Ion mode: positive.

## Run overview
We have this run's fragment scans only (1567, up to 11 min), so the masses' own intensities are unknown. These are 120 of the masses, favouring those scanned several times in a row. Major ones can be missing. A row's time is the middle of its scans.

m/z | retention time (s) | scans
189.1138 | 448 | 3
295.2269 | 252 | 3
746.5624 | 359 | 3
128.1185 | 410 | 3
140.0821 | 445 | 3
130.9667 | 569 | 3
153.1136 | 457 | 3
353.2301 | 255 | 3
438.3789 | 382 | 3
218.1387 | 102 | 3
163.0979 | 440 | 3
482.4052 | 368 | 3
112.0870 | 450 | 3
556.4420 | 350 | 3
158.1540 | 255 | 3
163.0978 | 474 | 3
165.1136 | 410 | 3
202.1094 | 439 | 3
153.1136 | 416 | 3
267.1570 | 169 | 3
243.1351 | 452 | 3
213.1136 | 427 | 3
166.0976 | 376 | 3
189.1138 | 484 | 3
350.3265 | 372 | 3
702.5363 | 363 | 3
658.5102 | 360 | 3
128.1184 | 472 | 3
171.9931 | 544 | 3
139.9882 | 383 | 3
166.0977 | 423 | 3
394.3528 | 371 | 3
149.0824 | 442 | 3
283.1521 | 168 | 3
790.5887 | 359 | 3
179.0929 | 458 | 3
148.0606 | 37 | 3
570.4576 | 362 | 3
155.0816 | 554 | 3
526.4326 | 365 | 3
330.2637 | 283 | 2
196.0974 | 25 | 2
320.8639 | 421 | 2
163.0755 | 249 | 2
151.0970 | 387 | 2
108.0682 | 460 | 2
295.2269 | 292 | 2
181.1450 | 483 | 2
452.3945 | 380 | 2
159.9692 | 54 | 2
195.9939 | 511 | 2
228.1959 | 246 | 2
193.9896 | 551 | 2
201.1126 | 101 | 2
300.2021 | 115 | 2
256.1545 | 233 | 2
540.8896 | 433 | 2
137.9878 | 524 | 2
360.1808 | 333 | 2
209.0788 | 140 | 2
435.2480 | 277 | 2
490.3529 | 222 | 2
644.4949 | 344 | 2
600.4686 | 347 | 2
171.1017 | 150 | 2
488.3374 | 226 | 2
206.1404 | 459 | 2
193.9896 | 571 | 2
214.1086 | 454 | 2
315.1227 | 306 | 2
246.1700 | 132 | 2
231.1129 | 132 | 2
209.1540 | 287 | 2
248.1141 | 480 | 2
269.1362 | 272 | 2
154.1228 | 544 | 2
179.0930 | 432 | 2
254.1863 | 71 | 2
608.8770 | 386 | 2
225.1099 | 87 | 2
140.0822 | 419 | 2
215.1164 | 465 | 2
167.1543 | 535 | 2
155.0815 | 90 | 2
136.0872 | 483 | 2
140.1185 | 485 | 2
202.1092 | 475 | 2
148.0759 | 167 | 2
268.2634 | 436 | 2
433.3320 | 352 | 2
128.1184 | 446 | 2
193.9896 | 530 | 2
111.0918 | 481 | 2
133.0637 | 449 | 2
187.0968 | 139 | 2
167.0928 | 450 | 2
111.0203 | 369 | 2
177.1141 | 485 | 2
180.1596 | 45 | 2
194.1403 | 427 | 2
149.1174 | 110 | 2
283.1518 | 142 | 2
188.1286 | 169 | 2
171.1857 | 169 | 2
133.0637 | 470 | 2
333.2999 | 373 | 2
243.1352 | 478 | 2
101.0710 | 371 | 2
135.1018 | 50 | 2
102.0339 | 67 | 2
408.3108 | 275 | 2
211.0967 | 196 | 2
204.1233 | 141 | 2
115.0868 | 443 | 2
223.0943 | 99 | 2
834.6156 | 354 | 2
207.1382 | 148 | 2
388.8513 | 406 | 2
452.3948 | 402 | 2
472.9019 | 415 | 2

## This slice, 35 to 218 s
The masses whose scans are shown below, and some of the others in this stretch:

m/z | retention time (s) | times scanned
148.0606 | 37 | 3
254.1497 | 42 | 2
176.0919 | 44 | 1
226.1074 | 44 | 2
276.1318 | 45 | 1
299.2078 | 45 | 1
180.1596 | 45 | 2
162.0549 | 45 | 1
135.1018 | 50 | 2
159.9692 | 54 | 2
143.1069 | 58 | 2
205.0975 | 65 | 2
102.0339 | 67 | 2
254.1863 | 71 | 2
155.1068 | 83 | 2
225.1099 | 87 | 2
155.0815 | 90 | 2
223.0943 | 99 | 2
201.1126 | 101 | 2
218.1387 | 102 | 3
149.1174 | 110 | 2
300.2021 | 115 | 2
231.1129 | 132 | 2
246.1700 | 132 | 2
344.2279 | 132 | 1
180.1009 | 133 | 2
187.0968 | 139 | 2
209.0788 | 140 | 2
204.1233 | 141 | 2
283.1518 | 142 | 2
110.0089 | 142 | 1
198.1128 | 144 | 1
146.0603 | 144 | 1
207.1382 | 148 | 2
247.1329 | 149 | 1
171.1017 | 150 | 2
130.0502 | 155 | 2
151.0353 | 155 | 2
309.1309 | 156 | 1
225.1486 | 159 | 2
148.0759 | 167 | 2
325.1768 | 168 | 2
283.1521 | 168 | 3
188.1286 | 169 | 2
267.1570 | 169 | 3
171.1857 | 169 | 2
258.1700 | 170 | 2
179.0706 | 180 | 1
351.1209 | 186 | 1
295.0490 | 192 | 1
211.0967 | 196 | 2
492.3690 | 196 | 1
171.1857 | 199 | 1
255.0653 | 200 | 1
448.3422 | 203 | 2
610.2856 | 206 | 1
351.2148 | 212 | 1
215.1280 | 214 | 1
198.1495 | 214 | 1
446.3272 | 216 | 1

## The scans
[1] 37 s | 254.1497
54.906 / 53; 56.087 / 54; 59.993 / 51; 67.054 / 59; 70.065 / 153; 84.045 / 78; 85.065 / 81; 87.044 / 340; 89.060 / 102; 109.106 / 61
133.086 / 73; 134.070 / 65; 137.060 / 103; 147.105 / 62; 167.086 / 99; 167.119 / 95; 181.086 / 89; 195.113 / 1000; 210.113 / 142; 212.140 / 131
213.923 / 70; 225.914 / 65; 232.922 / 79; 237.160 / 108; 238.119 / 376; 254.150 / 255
Ion formula probably C12H20N3O3+. Estimated probability 0.59.
Peak assignments: 254.150 = C12H20N3O3+ precursor | 238.119 = C11H16N3O3+ loss of CH4 | 212.140 = C10H18N3O2+ loss of C2H2O | 210.113 = C11H16NO3+ loss of CH4N2 | 195.113 = C10H15N2O2+ loss of C2H5NO | 181.086 = C10H13O3+ loss of C2H7N3 | 167.119 = C9H15N2O+ loss of C3H5NO2 | 137.060 = C8H9O2+ | 87.044 = C4H7O2+ | 85.065 = C5H9O+ | 84.045 = C4H6NO+ | 70.065 = C4H8N+ | 67.054 = C5H7+

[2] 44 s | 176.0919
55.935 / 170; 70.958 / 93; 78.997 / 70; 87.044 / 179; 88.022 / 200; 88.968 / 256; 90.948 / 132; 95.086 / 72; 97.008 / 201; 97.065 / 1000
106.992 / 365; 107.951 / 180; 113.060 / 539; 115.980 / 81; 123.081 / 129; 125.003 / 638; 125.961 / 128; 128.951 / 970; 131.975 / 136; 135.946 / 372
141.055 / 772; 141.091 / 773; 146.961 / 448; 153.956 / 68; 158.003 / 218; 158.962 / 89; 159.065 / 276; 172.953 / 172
The ion is C7H14NO4+. Much of the strong signal is not assigned to this ion.

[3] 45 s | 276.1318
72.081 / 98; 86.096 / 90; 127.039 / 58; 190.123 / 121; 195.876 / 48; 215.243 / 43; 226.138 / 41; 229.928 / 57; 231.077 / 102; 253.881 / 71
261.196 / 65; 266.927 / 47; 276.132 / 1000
The ion is C12H19N3NaO3+. This ion alone may not settle the call.

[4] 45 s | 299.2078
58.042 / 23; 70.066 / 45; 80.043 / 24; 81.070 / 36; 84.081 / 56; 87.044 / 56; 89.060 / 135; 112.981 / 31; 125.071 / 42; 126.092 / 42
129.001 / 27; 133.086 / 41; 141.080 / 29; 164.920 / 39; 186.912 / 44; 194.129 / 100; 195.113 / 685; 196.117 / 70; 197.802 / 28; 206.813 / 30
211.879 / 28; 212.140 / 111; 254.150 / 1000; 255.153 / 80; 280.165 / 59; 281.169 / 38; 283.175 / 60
Ion formula probably C14H27N4O3+. Estimated probability 0.70.
Peak assignments: 254.150 = C12H20N3O3+ loss of C2H7N | 212.140 = C10H18N3O2+ loss of C4H9NO | 195.113 = C10H15N2O2+ | 194.129 = C10H16N3O+ | 126.092 = C7H12NO+ | 125.071 = C6H9N2O+ | 87.044 = C4H7O2+ | 84.081 = C5H10N+ | 70.066 = C4H8N+

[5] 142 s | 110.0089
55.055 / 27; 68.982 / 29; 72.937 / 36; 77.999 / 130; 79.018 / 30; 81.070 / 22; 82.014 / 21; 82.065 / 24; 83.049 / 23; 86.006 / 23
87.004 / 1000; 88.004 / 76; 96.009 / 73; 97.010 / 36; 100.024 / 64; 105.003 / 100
Reads as magnesium adduct ion (MgC3H4NO2+). Estimated probability 0.94.

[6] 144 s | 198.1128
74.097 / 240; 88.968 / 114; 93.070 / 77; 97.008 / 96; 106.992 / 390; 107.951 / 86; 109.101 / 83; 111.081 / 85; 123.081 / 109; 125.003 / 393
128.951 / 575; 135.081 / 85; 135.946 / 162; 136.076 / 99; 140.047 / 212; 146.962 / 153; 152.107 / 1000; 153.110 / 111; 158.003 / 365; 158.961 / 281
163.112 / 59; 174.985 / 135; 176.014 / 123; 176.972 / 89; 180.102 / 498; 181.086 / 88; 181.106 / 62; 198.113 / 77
C10H16NO3+; most likely C10H15NO3 as [M+H]+. No structure assigned. Much of the strong signal is not assigned to this ion.

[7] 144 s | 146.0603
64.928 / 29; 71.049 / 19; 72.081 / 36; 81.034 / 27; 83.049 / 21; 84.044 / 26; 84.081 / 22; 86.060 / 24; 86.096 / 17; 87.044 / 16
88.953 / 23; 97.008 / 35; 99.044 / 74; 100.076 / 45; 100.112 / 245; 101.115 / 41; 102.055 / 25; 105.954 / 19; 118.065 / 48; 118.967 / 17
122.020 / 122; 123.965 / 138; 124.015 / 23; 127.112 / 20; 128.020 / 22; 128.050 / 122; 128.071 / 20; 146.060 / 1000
Ion formula probably C9H8NO+.

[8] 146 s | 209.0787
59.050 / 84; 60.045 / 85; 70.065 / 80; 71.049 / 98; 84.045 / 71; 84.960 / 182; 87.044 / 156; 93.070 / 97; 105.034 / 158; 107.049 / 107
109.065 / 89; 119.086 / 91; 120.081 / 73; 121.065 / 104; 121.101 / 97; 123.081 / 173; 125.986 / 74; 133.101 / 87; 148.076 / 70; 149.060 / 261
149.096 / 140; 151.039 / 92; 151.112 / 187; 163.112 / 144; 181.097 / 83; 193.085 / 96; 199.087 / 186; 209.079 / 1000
By mass alone: 123.081 C8H11O+, 109.065 C7H9O+, 93.070 C7H9+, 87.044 C4H7O2+, 84.045 C4H6NO+, 71.049 C4H7O+, 70.065 C4H8N+, 60.045 C2H6NO+, 59.050 C3H7O+. Commonly read as 84.045 (glutamate or glutamine fragment), 70.065 (proline immonium), though other structures fit.

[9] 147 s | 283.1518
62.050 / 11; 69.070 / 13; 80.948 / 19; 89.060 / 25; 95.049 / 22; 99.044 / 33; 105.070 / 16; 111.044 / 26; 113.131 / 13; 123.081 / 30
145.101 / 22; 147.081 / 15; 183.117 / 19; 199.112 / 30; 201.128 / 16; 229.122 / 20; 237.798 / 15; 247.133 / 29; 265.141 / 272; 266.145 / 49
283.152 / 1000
C13H24NaO5+; most likely C13H24O5 as [M+Na]+. No structure assigned. Estimated probability 0.73.
Peak assignments: 283.152 = C13H24NaO5+ precursor | 265.141 = C13H22NaO4+ loss of H2O | 147.081 = C10H11O+ | 145.101 = C11H13+ | 123.081 = C8H11O+ | 111.044 = C6H7O2+ | 105.070 = C8H9+ | 99.044 = C5H7O2+ | 95.049 = C6H7O+ | 89.060 = C4H9O2+ | 69.070 = C5H9+

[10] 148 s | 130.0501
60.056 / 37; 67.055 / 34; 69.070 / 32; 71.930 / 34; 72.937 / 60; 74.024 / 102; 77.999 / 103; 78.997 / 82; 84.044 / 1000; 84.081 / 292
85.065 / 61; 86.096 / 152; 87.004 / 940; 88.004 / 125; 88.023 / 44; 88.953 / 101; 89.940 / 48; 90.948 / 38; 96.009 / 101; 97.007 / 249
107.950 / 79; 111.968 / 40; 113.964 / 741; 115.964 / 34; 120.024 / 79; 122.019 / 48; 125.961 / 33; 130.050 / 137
C5H8NO3+; most likely C5H7NO3 as [M+H]+. No structure assigned. Much of the strong signal is not assigned to this ion.

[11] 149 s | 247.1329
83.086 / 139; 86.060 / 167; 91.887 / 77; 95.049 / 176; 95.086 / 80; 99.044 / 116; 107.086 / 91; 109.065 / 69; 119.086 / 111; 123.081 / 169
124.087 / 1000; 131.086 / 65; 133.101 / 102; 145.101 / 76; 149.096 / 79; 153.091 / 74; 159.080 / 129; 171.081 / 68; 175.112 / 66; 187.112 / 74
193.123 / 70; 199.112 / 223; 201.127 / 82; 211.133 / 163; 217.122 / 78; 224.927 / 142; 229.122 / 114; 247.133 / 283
The ion is C15H19O3+.

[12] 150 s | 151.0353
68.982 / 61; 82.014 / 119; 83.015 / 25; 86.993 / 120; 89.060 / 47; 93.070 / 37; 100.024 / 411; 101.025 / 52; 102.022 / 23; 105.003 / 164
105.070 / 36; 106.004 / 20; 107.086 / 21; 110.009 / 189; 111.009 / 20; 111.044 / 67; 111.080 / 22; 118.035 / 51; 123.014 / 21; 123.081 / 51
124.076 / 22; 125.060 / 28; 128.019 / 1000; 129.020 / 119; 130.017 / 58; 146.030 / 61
Reads as magnesium adduct ion (MgC5H7N2O2+). Estimated probability 0.79.

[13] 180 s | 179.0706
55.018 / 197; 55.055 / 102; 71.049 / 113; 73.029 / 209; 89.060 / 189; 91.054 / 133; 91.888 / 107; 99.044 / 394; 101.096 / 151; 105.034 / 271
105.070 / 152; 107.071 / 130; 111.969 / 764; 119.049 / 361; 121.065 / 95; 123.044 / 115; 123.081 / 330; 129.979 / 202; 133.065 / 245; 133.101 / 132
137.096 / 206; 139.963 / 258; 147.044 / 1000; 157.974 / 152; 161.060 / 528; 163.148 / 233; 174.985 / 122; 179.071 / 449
C10H11O3+; most likely C10H10O3 as [M+H]+. No structure assigned. Estimated probability 0.73.
Peak assignments: 179.071 = C10H11O3+ precursor | 161.060 = C10H9O2+ loss of H2O | 147.044 = C9H7O2+ loss of CH4O | 133.065 = C9H9O+ loss of CH2O2 | 123.081 = C8H11O+ loss of C2O2 | 123.044 = C7H7O2+ loss of C3H4O | 121.065 = C8H9O+ loss of C2H2O2 | 119.049 = C8H7O+ loss of C2H4O2 | 105.070 = C8H9+ loss of C2H2O3 | 105.034 = C7H5O+ loss of C3H6O2 | 99.044 = C5H7O2+ loss of C5H4O | 91.054 = C7H7+ loss of C3H4O3 | 73.029 = C3H5O2+ | 71.049 = C4H7O+ | 55.055 = C4H7+ | 55.018 = C3H3O+
Ranked candidates for C10H10O3 [M+H]+: Coniferyl aldehyde, COc1cc(C=CC=O)ccc1O, p=0.12 | Methyl 4-hydroxycinnamate, COC(=O)C=Cc1ccc(O)cc1, p=0.08 | 3-(3-hydroxy-4-methoxyphenyl)prop-2-enal, COc1ccc(C=CC=O)cc1O, p=0.04 | not listed, p=0.76

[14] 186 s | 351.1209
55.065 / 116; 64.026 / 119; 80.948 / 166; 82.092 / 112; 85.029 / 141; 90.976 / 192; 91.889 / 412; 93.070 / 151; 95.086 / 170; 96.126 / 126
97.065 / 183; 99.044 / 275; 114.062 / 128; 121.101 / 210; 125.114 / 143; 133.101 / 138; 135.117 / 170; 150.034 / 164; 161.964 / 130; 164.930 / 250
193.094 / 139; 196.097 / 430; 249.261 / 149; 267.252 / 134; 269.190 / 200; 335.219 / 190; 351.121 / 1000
Ion formula probably C19H20NaO5+. This ion alone may not settle the call.

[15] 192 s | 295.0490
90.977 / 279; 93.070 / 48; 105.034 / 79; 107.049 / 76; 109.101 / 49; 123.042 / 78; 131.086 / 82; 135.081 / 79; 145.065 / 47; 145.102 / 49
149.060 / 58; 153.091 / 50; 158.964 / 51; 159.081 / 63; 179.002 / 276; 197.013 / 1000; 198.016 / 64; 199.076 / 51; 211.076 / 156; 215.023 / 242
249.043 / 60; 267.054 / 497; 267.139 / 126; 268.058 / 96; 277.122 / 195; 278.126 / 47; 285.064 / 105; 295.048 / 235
Losses from the precursor: CO to 267.054. By mass alone: 135.081 C9H11O+, 131.086 C10H11+, 107.049 C7H7O+.

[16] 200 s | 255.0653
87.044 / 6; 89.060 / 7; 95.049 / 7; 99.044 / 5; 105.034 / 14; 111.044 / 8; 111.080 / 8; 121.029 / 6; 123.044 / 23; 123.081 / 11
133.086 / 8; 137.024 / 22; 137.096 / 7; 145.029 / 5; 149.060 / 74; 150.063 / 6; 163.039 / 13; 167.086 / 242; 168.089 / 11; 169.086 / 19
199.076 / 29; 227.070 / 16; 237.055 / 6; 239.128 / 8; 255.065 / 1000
[M+H]+ of C15H10O4; a weak lead is Daidzein, O=c1c(-c2ccc(O)cc2)coc2cc(O)ccc12 or something close to it. Estimated probability 0.61.
Peak assignments: 255.065 = C15H11O4+ precursor | 227.070 = C14H11O3+ loss of CO | 199.076 = C13H11O2+ loss of C2O2 | 167.086 = C13H11+ loss of C2O4 | 163.039 = C9H7O3+ loss of C6H4O | 137.024 = C7H5O3+ | 123.044 = C7H7O2+ | 105.034 = C7H5O+
Ranked candidates for C15H10O4 [M+H]+: Daidzein, O=c1c(-c2ccc(O)cc2)coc2cc(O)ccc12, p=0.36 | Hispidol, O=C1C(=Cc2ccc(O)cc2)Oc2cc(O)ccc21, p=0.11 | O=C1C(=Cc2ccccc2O)Oc2cc(O)ccc21, p=0.04 | O=C1C(=Cc2ccccc2O)Oc2ccc(O)cc21, p=0.03 | not listed, p=0.46

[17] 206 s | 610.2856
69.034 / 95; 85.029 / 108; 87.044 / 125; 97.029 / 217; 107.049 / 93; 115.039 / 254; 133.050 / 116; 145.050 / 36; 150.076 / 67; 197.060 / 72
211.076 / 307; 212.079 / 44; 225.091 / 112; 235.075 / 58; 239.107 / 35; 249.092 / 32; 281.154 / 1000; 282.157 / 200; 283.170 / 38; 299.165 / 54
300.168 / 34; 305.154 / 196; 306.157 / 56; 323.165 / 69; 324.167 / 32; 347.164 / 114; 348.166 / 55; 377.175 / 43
[M+NH4]+ of C30H40O12; a weak lead is Aceroside III, OCC1(O)COC(OCC2OC(OC3CCCCc4ccc(O)c(c4)Oc4ccc(cc4)CC3)C(O)C(O)C2O)C1O or something close to it. Estimated probability 0.52.
Peak assignments: 323.165 = C21H23O3+ | 305.154 = C21H21O2+ | 299.165 = C19H23O3+ | 281.154 = C19H21O2+ | 235.075 = C16H11O2+ | 225.091 = C15H13O2+ | 211.076 = C14H11O2+ | 197.060 = C13H9O2+ | 150.076 = C5H12NO4+ | 133.050 = C5H9O4+ | 115.039 = C5H7O3+ | 107.049 = C7H7O+ | 97.029 = C5H5O2+ | 87.044 = C4H7O2+ | 85.029 = C4H5O2+ | 69.034 = C4H5O+
Ranked candidates for C30H40O12 [M+NH4]+: Aceroside III, OCC1(O)COC(OCC2OC(OC3CCCCc4ccc(O)c(c4)Oc4ccc(cc4)CC3)C(O)C(O)C2O)C1O, p=0.34 | OCC1(O)COC(OCC2OC(OC3CCCCc4ccc(O)c(c4)Oc4cccc(c4)CC3)C(O)C(O)C2O)C1O, p=0.13 | not listed, p=0.53

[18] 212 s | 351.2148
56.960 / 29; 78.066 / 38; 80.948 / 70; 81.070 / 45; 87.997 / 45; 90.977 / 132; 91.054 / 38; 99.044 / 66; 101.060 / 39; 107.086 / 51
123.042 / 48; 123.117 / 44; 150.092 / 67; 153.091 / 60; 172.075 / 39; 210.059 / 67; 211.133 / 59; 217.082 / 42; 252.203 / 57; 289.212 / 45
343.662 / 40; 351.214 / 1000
Ion formula probably C18H32NaO5+. This scan alone may not settle the call.

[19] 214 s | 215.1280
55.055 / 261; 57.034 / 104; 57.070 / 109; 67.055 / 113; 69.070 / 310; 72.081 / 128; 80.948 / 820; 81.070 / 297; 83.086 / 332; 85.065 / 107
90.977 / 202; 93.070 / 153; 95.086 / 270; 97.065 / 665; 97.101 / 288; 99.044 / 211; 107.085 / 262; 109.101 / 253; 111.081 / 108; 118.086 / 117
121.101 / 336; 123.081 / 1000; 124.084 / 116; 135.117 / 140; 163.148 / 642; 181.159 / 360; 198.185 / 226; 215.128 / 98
Ion formula probably C11H19O4+. Estimated probability 0.66.
Peak assignments: 215.128 = C11H19O4+ precursor | 135.117 = C10H15+ loss of CH4O4 | 123.081 = C8H11O+ loss of C3H8O3 | 121.101 = C9H13+ loss of C2H6O4 | 111.081 = C7H11O+ | 109.101 = C8H13+ | 107.085 = C8H11+ | 99.044 = C5H7O2+ | 97.101 = C7H13+ | 97.065 = C6H9O+ | 95.086 = C7H11+ | 93.070 = C7H9+ | 85.065 = C5H9O+ | 83.086 = C6H11+ | 81.070 = C6H9+ | 69.070 = C5H9+ | 67.055 = C5H7+ | 57.070 = C4H9+ | 57.034 = C3H5O+ | 55.055 = C4H7+

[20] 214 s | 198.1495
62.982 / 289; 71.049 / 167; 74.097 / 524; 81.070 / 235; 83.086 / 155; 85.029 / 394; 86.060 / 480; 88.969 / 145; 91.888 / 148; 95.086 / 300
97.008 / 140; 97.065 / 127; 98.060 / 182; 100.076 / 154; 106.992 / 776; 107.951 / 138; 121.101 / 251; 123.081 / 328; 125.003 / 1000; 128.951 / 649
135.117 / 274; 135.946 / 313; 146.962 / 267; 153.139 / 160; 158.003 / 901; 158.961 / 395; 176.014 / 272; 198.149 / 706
The ion is C11H20NO2+. This scan alone may not settle the call. Much of the strong signal is not assigned to this ion.

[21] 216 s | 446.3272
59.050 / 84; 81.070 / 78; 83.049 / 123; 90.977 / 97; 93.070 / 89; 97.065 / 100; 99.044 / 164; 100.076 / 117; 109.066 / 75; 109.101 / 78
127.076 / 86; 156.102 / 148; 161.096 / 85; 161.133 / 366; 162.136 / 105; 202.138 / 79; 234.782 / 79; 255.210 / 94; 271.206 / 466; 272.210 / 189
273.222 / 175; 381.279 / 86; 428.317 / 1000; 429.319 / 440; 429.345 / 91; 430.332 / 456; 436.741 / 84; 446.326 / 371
Ion formula probably C27H44NO4+. Estimated probability 0.83. Likely class: Steroids and steroid derivatives.
Peak assignments: 446.326 = C27H44NO4+ precursor | 428.317 = C27H42NO3+ loss of H2O | 381.279 = C26H37O2+ | 273.222 = C19H29O+ | 271.206 = C19H27O+ | 255.210 = C19H27+ | 161.133 = C12H17+ | 161.096 = C11H13O+ | 156.102 = C8H14NO2+ | 127.076 = C7H11O2+ | 109.101 = C8H13+ | 109.066 = C7H9O+ | 100.076 = C5H10NO+ | 99.044 = C5H7O2+ | 97.065 = C6H9O+ | 93.070 = C7H9+ | 83.049 = C5H7O+ | 81.070 = C6H9+ | 59.050 = C3H7O+

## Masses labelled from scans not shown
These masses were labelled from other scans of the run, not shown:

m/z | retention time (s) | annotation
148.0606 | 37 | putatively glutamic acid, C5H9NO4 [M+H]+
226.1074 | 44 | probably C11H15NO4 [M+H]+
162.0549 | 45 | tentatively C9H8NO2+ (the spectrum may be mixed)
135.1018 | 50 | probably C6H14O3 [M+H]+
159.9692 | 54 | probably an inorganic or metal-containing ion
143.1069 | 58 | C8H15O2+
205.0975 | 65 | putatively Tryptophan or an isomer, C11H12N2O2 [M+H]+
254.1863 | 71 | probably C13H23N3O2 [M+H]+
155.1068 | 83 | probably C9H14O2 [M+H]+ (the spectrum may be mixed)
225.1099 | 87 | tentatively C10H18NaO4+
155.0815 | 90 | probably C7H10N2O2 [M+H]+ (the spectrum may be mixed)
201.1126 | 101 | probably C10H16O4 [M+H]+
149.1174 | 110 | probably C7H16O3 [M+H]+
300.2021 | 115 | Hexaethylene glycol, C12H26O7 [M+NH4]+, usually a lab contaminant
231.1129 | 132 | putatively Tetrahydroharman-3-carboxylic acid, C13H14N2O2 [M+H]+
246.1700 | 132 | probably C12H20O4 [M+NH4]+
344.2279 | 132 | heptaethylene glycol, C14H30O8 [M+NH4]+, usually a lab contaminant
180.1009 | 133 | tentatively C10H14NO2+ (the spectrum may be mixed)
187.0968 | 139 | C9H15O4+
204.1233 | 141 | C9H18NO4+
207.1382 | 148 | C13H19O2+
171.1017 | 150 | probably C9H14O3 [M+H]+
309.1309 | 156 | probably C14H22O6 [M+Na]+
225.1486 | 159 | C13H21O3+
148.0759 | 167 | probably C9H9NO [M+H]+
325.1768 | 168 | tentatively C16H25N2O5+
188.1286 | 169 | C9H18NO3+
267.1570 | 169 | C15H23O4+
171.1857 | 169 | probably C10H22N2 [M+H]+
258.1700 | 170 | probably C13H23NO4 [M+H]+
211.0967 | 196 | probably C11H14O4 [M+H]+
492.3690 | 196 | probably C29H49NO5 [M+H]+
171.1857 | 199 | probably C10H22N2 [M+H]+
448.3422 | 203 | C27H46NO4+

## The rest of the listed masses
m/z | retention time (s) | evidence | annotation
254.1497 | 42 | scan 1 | tentatively C12H20N3O3+
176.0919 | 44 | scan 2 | probably C7H14NO4+ (the spectrum may be mixed)
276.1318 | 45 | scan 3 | probably C12H19N3NaO3+
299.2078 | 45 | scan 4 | tentatively C14H27N4O3+
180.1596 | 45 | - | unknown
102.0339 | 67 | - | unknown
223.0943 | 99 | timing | probably [M+Na]+ of the molecule that gives 201.1126 (C10H16O4)
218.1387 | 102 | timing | probably [M+NH4]+ of the molecule that gives 201.1126 (C10H16O4)
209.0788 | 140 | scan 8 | unknown
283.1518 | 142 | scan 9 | probably C13H24O5 [M+Na]+
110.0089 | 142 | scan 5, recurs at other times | probably a magnesium adduct ion (perhaps background, or a peak's tail)
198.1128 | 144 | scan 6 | probably C10H15NO3 [M+H]+ (the spectrum may be mixed)
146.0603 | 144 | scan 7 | tentatively C9H8NO+
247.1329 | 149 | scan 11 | probably C15H19O3+
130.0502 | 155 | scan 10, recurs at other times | probably C5H7NO3 [M+H]+ (the spectrum may be mixed) (perhaps background, or a peak's tail)
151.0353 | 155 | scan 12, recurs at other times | probably a magnesium adduct ion (perhaps background, or a peak's tail)
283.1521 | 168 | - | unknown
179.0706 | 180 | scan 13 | probably C10H10O3 [M+H]+
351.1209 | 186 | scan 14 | tentatively C19H20NaO5+
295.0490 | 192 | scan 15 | unknown
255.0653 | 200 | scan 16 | tentatively Daidzein or an isomer, C15H10O4 [M+H]+
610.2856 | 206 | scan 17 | tentatively Aceroside III or an isomer, C30H40O12 [M+NH4]+
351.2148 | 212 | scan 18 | tentatively C18H32NaO5+
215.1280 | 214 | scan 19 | tentatively C11H19O4+
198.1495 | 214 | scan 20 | probably C11H20NO2+ (the spectrum may be mixed)
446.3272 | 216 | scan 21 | tentatively C27H44NO4+

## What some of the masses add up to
- At 101 s, 3 masses probably come from one molecule, C10H16O4: 201.1126 [M+H]+, 223.0943 [M+Na]+ and 218.1387 [M+NH4]+.